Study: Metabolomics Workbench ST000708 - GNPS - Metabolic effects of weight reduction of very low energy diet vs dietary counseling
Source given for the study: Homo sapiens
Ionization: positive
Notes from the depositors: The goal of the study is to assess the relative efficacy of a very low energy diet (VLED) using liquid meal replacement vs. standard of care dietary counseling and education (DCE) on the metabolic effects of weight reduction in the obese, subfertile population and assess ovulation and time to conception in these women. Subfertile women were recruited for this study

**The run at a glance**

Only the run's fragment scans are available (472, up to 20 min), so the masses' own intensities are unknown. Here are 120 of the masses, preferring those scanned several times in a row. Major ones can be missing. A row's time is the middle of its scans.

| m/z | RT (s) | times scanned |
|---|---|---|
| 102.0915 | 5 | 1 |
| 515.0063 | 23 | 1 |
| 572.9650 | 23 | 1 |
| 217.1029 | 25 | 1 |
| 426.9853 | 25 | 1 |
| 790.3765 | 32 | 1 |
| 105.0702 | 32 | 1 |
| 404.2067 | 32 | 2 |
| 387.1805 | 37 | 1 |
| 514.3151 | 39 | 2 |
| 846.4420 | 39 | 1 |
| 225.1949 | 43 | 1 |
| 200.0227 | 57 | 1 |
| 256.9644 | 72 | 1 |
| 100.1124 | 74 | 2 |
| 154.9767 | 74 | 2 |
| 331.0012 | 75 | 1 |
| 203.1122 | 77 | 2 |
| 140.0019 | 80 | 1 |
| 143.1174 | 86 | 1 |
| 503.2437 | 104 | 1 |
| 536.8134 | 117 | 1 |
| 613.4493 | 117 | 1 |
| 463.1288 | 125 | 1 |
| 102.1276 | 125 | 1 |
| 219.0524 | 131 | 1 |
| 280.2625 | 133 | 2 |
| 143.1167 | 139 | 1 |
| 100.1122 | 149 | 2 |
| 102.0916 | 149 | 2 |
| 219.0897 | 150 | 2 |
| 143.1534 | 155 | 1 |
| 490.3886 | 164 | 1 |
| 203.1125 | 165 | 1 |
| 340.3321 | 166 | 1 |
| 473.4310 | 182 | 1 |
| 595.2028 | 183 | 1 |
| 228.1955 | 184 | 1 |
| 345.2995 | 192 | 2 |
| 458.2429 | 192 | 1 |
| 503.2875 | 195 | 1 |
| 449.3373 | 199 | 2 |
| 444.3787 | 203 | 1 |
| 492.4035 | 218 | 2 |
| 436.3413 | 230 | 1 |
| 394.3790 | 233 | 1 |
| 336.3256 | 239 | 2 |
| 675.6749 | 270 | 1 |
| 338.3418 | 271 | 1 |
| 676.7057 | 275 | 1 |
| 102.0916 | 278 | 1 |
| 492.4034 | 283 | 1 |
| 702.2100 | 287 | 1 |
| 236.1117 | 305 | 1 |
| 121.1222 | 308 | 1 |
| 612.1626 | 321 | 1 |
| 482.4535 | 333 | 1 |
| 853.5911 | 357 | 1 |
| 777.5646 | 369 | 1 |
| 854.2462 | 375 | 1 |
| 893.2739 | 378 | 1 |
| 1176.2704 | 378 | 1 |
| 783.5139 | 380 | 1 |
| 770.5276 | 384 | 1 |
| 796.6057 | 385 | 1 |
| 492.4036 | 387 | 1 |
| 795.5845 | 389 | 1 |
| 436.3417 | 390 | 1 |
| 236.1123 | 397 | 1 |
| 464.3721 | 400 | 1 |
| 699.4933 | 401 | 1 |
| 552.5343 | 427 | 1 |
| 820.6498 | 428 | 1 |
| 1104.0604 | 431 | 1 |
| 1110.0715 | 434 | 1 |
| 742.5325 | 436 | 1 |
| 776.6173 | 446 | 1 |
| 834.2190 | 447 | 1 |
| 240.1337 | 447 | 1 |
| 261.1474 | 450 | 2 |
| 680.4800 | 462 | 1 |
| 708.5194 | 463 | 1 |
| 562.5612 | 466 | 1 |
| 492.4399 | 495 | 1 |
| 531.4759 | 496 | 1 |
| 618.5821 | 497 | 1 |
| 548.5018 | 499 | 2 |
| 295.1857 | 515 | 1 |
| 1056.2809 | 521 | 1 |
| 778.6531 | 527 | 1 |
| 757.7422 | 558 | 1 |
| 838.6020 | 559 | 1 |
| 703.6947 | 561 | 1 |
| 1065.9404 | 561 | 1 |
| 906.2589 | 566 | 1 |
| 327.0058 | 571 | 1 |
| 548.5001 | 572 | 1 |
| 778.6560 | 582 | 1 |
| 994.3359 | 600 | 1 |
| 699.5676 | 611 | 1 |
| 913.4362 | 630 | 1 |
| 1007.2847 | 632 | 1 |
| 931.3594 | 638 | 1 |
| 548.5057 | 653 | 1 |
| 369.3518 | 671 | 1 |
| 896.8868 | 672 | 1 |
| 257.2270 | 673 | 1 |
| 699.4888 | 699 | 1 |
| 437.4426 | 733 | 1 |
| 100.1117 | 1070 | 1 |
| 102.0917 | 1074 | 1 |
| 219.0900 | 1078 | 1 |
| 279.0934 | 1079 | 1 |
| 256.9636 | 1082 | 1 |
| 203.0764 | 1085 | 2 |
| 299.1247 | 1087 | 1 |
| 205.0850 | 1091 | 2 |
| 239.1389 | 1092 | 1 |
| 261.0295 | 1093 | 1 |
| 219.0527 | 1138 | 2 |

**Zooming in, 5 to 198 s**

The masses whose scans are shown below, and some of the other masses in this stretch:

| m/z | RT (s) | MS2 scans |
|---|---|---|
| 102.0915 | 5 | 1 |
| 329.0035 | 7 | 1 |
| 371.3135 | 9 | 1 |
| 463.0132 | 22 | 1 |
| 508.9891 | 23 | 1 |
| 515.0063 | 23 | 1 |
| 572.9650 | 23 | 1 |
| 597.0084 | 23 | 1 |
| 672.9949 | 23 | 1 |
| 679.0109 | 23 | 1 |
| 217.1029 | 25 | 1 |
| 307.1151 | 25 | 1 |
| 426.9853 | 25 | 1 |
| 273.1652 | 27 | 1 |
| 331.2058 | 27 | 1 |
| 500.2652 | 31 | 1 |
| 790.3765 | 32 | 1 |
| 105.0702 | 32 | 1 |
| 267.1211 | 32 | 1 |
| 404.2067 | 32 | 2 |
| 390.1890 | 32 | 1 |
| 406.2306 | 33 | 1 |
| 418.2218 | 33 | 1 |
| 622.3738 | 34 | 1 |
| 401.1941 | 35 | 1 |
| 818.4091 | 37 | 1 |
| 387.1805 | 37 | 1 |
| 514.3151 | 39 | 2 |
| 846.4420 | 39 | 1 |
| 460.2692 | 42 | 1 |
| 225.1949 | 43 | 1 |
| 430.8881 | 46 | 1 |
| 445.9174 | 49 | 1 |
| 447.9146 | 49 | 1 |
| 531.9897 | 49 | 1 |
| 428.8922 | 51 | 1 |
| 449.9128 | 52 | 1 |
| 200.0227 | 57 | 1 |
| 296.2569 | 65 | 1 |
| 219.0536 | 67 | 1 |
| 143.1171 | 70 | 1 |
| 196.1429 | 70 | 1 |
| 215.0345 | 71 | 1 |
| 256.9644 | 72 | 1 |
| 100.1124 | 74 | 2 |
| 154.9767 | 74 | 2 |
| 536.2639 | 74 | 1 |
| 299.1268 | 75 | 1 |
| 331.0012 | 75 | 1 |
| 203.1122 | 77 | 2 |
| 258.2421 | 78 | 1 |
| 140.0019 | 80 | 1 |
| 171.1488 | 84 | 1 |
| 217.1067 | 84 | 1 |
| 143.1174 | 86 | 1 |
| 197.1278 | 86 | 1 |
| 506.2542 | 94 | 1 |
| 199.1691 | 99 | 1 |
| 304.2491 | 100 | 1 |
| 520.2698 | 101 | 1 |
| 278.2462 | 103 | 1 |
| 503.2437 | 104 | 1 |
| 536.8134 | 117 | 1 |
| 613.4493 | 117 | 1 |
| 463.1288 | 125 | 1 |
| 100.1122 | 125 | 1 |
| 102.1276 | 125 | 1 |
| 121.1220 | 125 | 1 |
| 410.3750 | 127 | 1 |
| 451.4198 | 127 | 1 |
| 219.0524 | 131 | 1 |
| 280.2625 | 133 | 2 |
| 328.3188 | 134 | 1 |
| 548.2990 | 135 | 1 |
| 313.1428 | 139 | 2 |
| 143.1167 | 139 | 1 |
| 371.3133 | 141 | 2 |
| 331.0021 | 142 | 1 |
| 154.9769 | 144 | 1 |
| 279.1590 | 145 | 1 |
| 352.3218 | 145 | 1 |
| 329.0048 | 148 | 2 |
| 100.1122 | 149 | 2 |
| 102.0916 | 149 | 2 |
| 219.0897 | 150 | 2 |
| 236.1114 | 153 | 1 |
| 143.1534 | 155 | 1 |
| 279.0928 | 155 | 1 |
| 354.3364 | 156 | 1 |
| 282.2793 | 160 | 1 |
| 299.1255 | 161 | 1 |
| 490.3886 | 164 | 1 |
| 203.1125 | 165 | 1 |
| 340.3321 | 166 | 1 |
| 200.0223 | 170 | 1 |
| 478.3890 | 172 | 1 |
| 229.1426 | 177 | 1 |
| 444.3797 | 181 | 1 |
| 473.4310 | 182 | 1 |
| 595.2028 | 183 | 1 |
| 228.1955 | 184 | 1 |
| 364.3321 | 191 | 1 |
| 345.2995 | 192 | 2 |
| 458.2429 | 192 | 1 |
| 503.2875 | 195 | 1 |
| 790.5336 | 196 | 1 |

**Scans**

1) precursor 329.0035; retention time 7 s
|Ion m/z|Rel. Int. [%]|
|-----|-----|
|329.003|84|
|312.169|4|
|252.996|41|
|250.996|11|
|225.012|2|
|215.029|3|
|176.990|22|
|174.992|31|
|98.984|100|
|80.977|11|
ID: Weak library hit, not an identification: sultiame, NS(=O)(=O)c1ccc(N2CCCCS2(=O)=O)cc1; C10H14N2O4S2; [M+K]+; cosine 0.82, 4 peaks.

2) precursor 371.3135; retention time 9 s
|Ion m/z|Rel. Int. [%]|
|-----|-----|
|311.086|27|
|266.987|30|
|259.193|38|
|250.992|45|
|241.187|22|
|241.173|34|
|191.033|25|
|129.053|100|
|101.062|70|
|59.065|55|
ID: No confident match or formula.

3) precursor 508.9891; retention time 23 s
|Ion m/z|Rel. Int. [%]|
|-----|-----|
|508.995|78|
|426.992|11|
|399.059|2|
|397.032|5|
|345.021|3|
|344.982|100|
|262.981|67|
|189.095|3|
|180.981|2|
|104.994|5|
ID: Reads as inorganic or metal-containing ion. Estimated probability 0.80.

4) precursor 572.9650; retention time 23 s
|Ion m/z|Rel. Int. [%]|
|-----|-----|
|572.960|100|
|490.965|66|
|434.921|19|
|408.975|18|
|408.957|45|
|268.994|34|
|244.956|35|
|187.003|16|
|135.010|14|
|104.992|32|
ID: Reads as inorganic or metal-containing ion. Estimated probability 0.80.

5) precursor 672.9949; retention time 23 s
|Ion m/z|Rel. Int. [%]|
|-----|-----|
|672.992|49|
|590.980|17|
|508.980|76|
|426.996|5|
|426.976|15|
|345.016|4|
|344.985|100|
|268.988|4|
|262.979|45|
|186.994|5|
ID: Reads as inorganic or metal-containing ion. Estimated probability 0.80.

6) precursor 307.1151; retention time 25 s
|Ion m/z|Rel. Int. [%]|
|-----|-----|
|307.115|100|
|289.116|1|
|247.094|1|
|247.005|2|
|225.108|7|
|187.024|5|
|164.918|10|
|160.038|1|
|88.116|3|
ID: Ion formula probably C14H20NaO6+.

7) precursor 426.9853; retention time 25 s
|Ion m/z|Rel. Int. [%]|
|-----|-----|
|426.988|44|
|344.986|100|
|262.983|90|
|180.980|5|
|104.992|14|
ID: Reads as inorganic or metal-containing ion. This scan alone may not settle the call. Estimated probability 0.58.

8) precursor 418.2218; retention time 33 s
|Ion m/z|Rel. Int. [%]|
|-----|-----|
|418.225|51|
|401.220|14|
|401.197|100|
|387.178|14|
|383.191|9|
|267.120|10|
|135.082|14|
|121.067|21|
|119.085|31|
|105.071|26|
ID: Mass differences fit NH3 to 401.197. Fragments with one fitting formula: 105.071 C8H9+.

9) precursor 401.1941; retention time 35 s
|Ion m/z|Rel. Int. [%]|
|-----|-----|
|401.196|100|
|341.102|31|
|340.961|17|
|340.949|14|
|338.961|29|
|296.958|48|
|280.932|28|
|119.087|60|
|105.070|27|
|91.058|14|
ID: Fragments with one fitting formula: 119.087 C9H11+, 105.070 C8H9+.

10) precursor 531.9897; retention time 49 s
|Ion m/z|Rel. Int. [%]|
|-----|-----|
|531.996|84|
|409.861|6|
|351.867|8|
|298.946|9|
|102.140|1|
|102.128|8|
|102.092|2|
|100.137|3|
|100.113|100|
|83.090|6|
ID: Fragments with one fitting formula: 102.128 C6H16N+, 100.113 C6H14N+.

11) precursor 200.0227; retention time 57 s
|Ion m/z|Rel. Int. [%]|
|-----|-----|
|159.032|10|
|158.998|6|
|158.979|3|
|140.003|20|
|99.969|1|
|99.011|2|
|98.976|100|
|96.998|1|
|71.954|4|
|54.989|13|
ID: Reads as calcium adduct ion (CaC6H10NO4+). Estimated probability 0.80.

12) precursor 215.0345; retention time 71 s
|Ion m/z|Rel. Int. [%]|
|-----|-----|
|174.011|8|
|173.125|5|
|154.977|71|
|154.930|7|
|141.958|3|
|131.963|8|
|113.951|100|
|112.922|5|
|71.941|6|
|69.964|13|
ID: Reads as inorganic or metal-containing ion. Estimated probability 0.80.

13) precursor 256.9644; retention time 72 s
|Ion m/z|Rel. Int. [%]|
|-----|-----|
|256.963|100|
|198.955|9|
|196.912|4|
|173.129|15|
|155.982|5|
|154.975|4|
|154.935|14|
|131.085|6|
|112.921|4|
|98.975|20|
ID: Reads as inorganic or metal-containing ion. Estimated probability 0.80.

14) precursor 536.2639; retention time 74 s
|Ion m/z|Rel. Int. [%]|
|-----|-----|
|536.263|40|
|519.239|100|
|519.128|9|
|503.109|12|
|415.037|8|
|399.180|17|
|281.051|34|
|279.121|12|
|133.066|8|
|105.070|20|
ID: Mass differences fit NH3 to 519.239. Fragments with one fitting formula: 105.070 C8H9+.

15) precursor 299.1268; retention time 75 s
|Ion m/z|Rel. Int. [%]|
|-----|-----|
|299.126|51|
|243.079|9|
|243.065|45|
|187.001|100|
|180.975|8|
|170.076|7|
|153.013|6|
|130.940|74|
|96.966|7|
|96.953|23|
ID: Ion formula probably C12H28O2PS2+. This scan alone may not settle the call. Estimated probability 0.71.
Peak formulas, by exact mass: 153.013 C4H10O2PS+ | 187.001 C4H12O2PS2+ | 243.065 C8H20O2PS2+ loss of C4H8 | 299.126 precursor

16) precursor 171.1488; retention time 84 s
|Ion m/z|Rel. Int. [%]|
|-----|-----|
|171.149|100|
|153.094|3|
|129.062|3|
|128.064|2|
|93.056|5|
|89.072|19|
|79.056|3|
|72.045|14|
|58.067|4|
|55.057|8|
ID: Ion formula probably C9H19N2O+. The call may need more than this one scan. Estimated probability 0.65.
Chance of each structure for C9H18N2O [M+H]+: 0.32 3-Cyclohexyl-1,1-dimethylurea, CN(C)C(=O)NC1CCCCC1 | 0.68 none of these
Peak formulas, by exact mass: 72.045 C3H6NO+ loss of C6H13N | 89.072 C3H9N2O+ loss of C6H10 | 93.056 C6H7N+• | 171.149 precursor

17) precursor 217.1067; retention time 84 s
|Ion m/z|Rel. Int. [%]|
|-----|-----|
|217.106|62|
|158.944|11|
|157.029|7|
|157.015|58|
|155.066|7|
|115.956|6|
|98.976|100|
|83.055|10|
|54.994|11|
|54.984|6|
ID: Ion formula probably C10H17O5+. The call may need more than this one scan. Some main peaks are unassigned, so the spectrum may be mixed.

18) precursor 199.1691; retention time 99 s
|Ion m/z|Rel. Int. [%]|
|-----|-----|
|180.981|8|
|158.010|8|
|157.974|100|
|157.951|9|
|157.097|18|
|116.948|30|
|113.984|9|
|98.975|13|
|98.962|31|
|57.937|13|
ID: Ion formula probably C12H23O2+. The call may need more than this one scan. Some main peaks are unassigned, so the spectrum may be mixed.

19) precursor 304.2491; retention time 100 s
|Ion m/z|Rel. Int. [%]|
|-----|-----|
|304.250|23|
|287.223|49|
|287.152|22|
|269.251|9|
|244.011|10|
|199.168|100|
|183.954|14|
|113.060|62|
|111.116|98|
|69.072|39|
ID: Mass differences fit NH3 to 287.223. Candidate ion formulas, none certain: C16H34NO4+, score 0.87. Top candidate: [M+NH4]+ of C16H30O4. Under C16H34NO4+: peaks explained: 287.223 C16H31O4+, 199.168 C12H23O2+, 113.060 C6H9O2+, 111.116 C8H15+.

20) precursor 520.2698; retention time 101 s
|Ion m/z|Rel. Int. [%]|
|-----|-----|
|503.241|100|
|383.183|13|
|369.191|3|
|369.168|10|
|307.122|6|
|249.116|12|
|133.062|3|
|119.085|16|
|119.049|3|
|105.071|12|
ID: Ion formula probably C31H38NO6+. Estimated probability 0.58.
Peak formulas, by exact mass: 105.071 C8H9+ | 119.085 C9H11+ | 249.116 C17H15NO+• | 369.168 C22H25O5+ | 383.183 C23H27O5+ | 503.241 C31H35O6+ loss of NH3

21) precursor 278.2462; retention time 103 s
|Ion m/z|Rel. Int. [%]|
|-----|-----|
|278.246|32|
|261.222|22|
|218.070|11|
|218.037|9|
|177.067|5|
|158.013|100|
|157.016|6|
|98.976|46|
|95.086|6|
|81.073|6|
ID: Ion formula probably C18H32NO+. Some main peaks are unassigned, so the spectrum may be mixed.

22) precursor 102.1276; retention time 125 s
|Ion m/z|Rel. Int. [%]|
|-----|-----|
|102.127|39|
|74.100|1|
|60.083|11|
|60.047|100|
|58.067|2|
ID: Ion formula probably C6H16N+.

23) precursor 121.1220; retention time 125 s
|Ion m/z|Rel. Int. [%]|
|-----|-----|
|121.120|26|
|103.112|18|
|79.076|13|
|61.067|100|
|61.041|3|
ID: Ion formula probably C6H17O2+. Some main peaks are unassigned, so the spectrum may be mixed.

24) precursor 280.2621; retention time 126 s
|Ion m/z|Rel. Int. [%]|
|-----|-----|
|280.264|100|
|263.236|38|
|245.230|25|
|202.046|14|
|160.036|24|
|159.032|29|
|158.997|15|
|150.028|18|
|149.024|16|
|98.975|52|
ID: Ion formula probably C18H34NO+. Some main peaks are unassigned, so the spectrum may be mixed.

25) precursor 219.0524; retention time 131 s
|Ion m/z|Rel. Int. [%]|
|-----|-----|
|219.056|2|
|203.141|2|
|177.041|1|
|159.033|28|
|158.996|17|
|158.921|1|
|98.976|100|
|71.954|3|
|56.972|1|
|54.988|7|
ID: Reads as metal adduct ion. Estimated probability 0.60.

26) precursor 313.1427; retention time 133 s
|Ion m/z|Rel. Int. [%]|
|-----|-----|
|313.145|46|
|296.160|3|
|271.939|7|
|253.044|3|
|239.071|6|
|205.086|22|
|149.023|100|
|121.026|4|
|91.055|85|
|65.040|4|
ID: Likely Benzyl butyl phthalate, CCCCOC(=O)c1ccccc1C(=O)OCc1ccccc1 or a close isomer (C19H20O4, [M+H]+). Estimated probability 0.81.
Chance of each structure for C19H20O4 [M+H]+: 0.45 Benzyl butyl phthalate, CCCCOC(=O)c1ccccc1C(=O)OCc1ccccc1 | 0.55 none of these
Peak formulas, by exact mass: 91.055 C7H7+ | 149.023 C8H5O3+ | 205.086 C12H13O3+ | 239.071 C15H11O3+ loss of C4H10O | 313.145 precursor

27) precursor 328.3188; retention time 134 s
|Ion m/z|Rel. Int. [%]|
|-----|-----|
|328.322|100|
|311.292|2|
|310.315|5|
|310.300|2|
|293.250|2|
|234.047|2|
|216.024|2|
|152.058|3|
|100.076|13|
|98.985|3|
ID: The ion is C20H42NO2+. This scan alone may not settle the call.

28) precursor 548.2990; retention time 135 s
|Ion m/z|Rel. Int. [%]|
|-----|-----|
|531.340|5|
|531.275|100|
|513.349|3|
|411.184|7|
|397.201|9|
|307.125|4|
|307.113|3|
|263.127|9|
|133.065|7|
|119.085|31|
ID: Likely formula C33H38O6 ([M+NH4]+, ion C33H42NO6+). Estimated probability 0.89.
Peak formulas, by exact mass: 119.085 C9H11+ | 133.065 C9H9O+ | 263.127 C15H19O4+ | 397.201 C24H29O5+ | 531.275 C33H39O6+ loss of NH3

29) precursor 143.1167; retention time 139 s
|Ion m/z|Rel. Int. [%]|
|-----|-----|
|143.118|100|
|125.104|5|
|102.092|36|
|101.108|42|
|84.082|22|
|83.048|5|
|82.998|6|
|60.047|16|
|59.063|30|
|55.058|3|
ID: Ion formula probably C7H15N2O+. The call may need more than this one scan. Estimated probability 0.68.
Peak formulas, by exact mass: 83.048 C5H7O+ loss of C2H8N2 | 101.108 C5H13N2+ loss of C2H2O | 102.092 C5H12NO+ loss of C2H3N | 143.118 precursor

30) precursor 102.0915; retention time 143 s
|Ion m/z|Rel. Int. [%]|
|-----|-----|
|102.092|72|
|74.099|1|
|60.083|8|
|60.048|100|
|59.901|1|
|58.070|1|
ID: Ion formula probably C5H12NO+.

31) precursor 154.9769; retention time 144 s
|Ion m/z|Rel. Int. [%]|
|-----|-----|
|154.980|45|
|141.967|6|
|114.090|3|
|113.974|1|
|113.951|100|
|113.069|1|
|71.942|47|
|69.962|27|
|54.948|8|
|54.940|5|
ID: Reads as inorganic or metal-containing ion. Estimated probability 0.80.

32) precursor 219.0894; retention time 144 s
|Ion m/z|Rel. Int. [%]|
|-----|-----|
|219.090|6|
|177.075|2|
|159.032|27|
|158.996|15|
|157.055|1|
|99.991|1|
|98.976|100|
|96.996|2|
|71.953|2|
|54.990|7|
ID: Reads as metal adduct ion. Estimated probability 0.71.

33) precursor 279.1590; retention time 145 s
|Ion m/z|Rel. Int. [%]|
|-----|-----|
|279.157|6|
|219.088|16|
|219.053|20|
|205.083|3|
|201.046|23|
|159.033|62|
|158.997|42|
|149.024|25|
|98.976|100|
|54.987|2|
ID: Reads as calcium adduct ion (CaC10H27N2O4+). Estimated probability 0.73.

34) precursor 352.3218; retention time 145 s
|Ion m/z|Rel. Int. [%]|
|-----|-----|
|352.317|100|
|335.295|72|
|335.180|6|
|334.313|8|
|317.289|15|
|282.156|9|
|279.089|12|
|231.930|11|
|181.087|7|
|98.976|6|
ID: Mass differences fit NH3 to 335.295, H2O to 334.313. Candidate ion formulas, none certain: C22H42NO2+, score 0.52. Top candidate: [M+H]+ of C22H41NO2. Under C22H42NO2+: assigned product ions: 335.295 C22H39O2+, 334.313 C22H40NO+.

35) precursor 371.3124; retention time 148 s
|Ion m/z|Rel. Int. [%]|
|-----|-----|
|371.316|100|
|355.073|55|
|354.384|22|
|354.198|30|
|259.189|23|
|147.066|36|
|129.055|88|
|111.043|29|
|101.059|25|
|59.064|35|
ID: Likely formula C22H42O4 ([M+H]+, ion C22H43O4+).

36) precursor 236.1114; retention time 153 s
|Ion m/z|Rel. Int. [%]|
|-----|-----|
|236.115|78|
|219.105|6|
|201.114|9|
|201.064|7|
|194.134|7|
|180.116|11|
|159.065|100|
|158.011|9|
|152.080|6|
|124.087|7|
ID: Candidate ion formulas, none certain: C9H18NO6+, score 0.43.

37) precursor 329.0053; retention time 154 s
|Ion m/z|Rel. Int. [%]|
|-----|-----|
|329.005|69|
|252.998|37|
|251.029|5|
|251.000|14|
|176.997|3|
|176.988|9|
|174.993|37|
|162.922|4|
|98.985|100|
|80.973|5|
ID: Candidate ion formulas, none certain: C9H12N2NaO6P2+, score 0.10. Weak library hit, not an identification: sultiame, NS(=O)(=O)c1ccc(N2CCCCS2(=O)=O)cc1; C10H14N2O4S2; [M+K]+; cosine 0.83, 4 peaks.

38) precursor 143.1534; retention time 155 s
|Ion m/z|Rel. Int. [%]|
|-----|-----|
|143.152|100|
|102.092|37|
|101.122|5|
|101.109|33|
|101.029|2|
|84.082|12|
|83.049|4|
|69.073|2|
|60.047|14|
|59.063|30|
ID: Unknown.

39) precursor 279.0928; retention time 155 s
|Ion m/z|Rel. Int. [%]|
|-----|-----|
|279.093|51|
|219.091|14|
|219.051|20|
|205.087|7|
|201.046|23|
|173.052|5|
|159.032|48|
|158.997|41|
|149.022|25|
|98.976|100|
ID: The ion is C18H16OP+. Some main peaks are unassigned, so the spectrum may be mixed.

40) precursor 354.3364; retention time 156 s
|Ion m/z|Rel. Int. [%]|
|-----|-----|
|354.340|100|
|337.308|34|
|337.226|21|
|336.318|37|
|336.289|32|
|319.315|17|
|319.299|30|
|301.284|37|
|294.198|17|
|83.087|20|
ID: Mass differences fit H2O + NH3 to 319.299. Fragments with one fitting formula: 83.087 C6H11+.

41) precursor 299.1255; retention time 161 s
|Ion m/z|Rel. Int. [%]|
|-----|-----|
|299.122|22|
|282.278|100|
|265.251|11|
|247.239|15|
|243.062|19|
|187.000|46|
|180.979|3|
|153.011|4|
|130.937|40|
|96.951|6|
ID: Ion formula probably C12H28O2PS2+. This scan alone may not settle the call. Some main peaks are unassigned, so the spectrum may be mixed.

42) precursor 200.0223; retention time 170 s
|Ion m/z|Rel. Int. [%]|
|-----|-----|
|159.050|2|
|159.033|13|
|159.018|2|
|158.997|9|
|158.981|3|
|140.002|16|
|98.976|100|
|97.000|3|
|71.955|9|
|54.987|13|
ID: Reads as calcium adduct ion (CaC6H10NO4+). Estimated probability 0.80.

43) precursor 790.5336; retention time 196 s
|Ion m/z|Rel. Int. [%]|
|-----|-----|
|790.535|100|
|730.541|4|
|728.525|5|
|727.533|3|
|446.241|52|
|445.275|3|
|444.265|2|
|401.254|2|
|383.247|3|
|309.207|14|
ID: Ion formula probably C45H77NO8P+. This scan alone may not settle the call. Estimated probability 0.78.
Peak formulas, by exact mass: 309.207 C18H29O4+ | 446.241 C22H39O7P+• | 790.535 precursor

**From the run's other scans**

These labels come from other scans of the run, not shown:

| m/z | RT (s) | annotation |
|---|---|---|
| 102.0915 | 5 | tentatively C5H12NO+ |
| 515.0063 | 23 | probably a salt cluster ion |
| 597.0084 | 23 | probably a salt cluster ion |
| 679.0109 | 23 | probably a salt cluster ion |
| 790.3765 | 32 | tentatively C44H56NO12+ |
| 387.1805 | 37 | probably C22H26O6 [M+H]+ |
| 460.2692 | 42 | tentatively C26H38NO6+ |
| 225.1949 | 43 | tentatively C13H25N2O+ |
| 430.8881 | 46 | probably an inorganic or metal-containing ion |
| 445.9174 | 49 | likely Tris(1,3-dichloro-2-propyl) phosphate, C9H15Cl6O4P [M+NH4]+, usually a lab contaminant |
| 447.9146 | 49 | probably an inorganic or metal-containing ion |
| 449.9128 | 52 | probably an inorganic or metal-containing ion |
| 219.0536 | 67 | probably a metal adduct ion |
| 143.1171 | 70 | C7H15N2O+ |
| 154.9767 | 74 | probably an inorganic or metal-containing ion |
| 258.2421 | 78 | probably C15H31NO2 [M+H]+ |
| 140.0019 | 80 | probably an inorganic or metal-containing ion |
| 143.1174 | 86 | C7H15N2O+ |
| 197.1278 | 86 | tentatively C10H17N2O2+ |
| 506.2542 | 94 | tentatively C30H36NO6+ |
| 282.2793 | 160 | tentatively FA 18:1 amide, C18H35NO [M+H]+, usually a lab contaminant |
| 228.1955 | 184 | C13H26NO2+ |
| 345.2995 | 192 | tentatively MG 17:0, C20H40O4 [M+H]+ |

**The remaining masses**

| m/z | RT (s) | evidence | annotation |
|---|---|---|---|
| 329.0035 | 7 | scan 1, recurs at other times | unknown (perhaps background, or a peak's tail) |
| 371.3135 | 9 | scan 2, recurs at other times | unknown (perhaps background, or a peak's tail) |
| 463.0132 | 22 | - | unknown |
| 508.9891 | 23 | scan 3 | probably an inorganic or metal-containing ion |
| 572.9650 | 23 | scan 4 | probably an inorganic or metal-containing ion |
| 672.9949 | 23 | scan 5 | probably an inorganic or metal-containing ion |
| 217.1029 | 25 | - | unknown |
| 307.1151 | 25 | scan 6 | tentatively C14H20NaO6+ |
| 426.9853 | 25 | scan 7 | probably an inorganic or metal-containing ion |
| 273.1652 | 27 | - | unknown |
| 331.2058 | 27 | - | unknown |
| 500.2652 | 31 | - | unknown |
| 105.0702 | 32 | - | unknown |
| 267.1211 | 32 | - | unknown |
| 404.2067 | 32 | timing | probably [M+NH4]+ of the molecule that gives 387.1805 (C22H26O6) |
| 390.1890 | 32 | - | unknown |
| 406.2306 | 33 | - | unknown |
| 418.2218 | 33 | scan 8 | unknown |
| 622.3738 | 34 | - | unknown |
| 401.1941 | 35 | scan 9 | unknown |
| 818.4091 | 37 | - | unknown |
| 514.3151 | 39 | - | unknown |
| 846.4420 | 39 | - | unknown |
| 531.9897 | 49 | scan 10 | unknown |
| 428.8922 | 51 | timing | probably [M+H]+ of the molecule that gives 445.9174 (likely Tris(1,3-dichloro-2-propyl) phosphate), usually a lab contaminant |
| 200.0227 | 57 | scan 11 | probably a calcium adduct ion |
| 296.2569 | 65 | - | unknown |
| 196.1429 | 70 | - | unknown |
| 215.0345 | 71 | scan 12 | probably an inorganic or metal-containing ion |
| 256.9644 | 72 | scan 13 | probably an inorganic or metal-containing ion |
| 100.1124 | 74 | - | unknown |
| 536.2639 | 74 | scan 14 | unknown |
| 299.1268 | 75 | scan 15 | tentatively C12H28O2PS2+ |
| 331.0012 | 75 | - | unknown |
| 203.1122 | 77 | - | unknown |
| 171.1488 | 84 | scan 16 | tentatively C9H19N2O+ |
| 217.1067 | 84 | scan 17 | tentatively C10H17O5+ (the spectrum may be mixed) |
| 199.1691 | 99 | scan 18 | tentatively C12H23O2+ (the spectrum may be mixed) |
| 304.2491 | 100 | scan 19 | unknown |
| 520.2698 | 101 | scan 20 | tentatively C31H38NO6+ |
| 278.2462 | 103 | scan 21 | tentatively C18H32NO+ (the spectrum may be mixed) |
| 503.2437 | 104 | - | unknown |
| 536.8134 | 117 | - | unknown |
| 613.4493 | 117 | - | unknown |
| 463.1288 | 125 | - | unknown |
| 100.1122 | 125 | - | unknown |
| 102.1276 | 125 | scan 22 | tentatively C6H16N+ |
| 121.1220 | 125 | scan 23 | tentatively C6H17O2+ (the spectrum may be mixed) |
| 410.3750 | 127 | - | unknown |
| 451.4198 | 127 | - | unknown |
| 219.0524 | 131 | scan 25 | probably a metal adduct ion |
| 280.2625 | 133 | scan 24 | tentatively C18H34NO+ (the spectrum may be mixed) |
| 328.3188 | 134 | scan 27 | probably C20H42NO2+ |
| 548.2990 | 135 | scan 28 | probably C33H38O6 [M+NH4]+ |
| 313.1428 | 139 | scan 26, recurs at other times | likely Benzyl butyl phthalate or an isomer, C19H20O4 [M+H]+, usually a lab contaminant (perhaps background, or a peak's tail) |
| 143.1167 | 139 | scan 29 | tentatively C7H15N2O+ |
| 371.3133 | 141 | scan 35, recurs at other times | probably C22H42O4 [M+H]+ (perhaps background, or a peak's tail) |
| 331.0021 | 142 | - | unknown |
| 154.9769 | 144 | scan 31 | probably an inorganic or metal-containing ion |
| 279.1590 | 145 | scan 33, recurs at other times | probably a calcium adduct ion (perhaps background, or a peak's tail) |
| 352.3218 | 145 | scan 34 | unknown |
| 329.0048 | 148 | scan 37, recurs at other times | unknown (perhaps background, or a peak's tail) |
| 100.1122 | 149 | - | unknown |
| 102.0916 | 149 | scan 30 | tentatively C5H12NO+ |
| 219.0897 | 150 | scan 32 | probably a metal adduct ion |
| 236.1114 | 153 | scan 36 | unknown |
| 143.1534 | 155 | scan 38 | unknown |
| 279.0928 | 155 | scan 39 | probably C18H16OP+ (the spectrum may be mixed) |
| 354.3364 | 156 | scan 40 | unknown |
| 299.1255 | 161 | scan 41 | tentatively C12H28O2PS2+ (the spectrum may be mixed) |
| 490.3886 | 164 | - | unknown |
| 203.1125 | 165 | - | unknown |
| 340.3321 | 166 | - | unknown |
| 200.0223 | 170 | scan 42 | probably a calcium adduct ion |
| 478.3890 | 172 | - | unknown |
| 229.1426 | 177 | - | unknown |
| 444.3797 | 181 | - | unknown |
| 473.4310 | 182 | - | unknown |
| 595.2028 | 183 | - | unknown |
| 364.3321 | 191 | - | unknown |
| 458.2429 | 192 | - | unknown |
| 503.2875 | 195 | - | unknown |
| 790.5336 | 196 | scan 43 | tentatively C45H77NO8P+ |

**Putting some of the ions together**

- At 37 s, 2 masses probably come from one molecule, C22H26O6: 387.1805 [M+H]+ and 404.2067 [M+NH4]+.
- At 49 s, 2 masses probably come from one molecule, likely Tris(1,3-dichloro-2-propyl) phosphate (C9H15Cl6O4P), usually a lab contaminant: 445.9174 [M+NH4]+ and 428.8922 [M+H]+.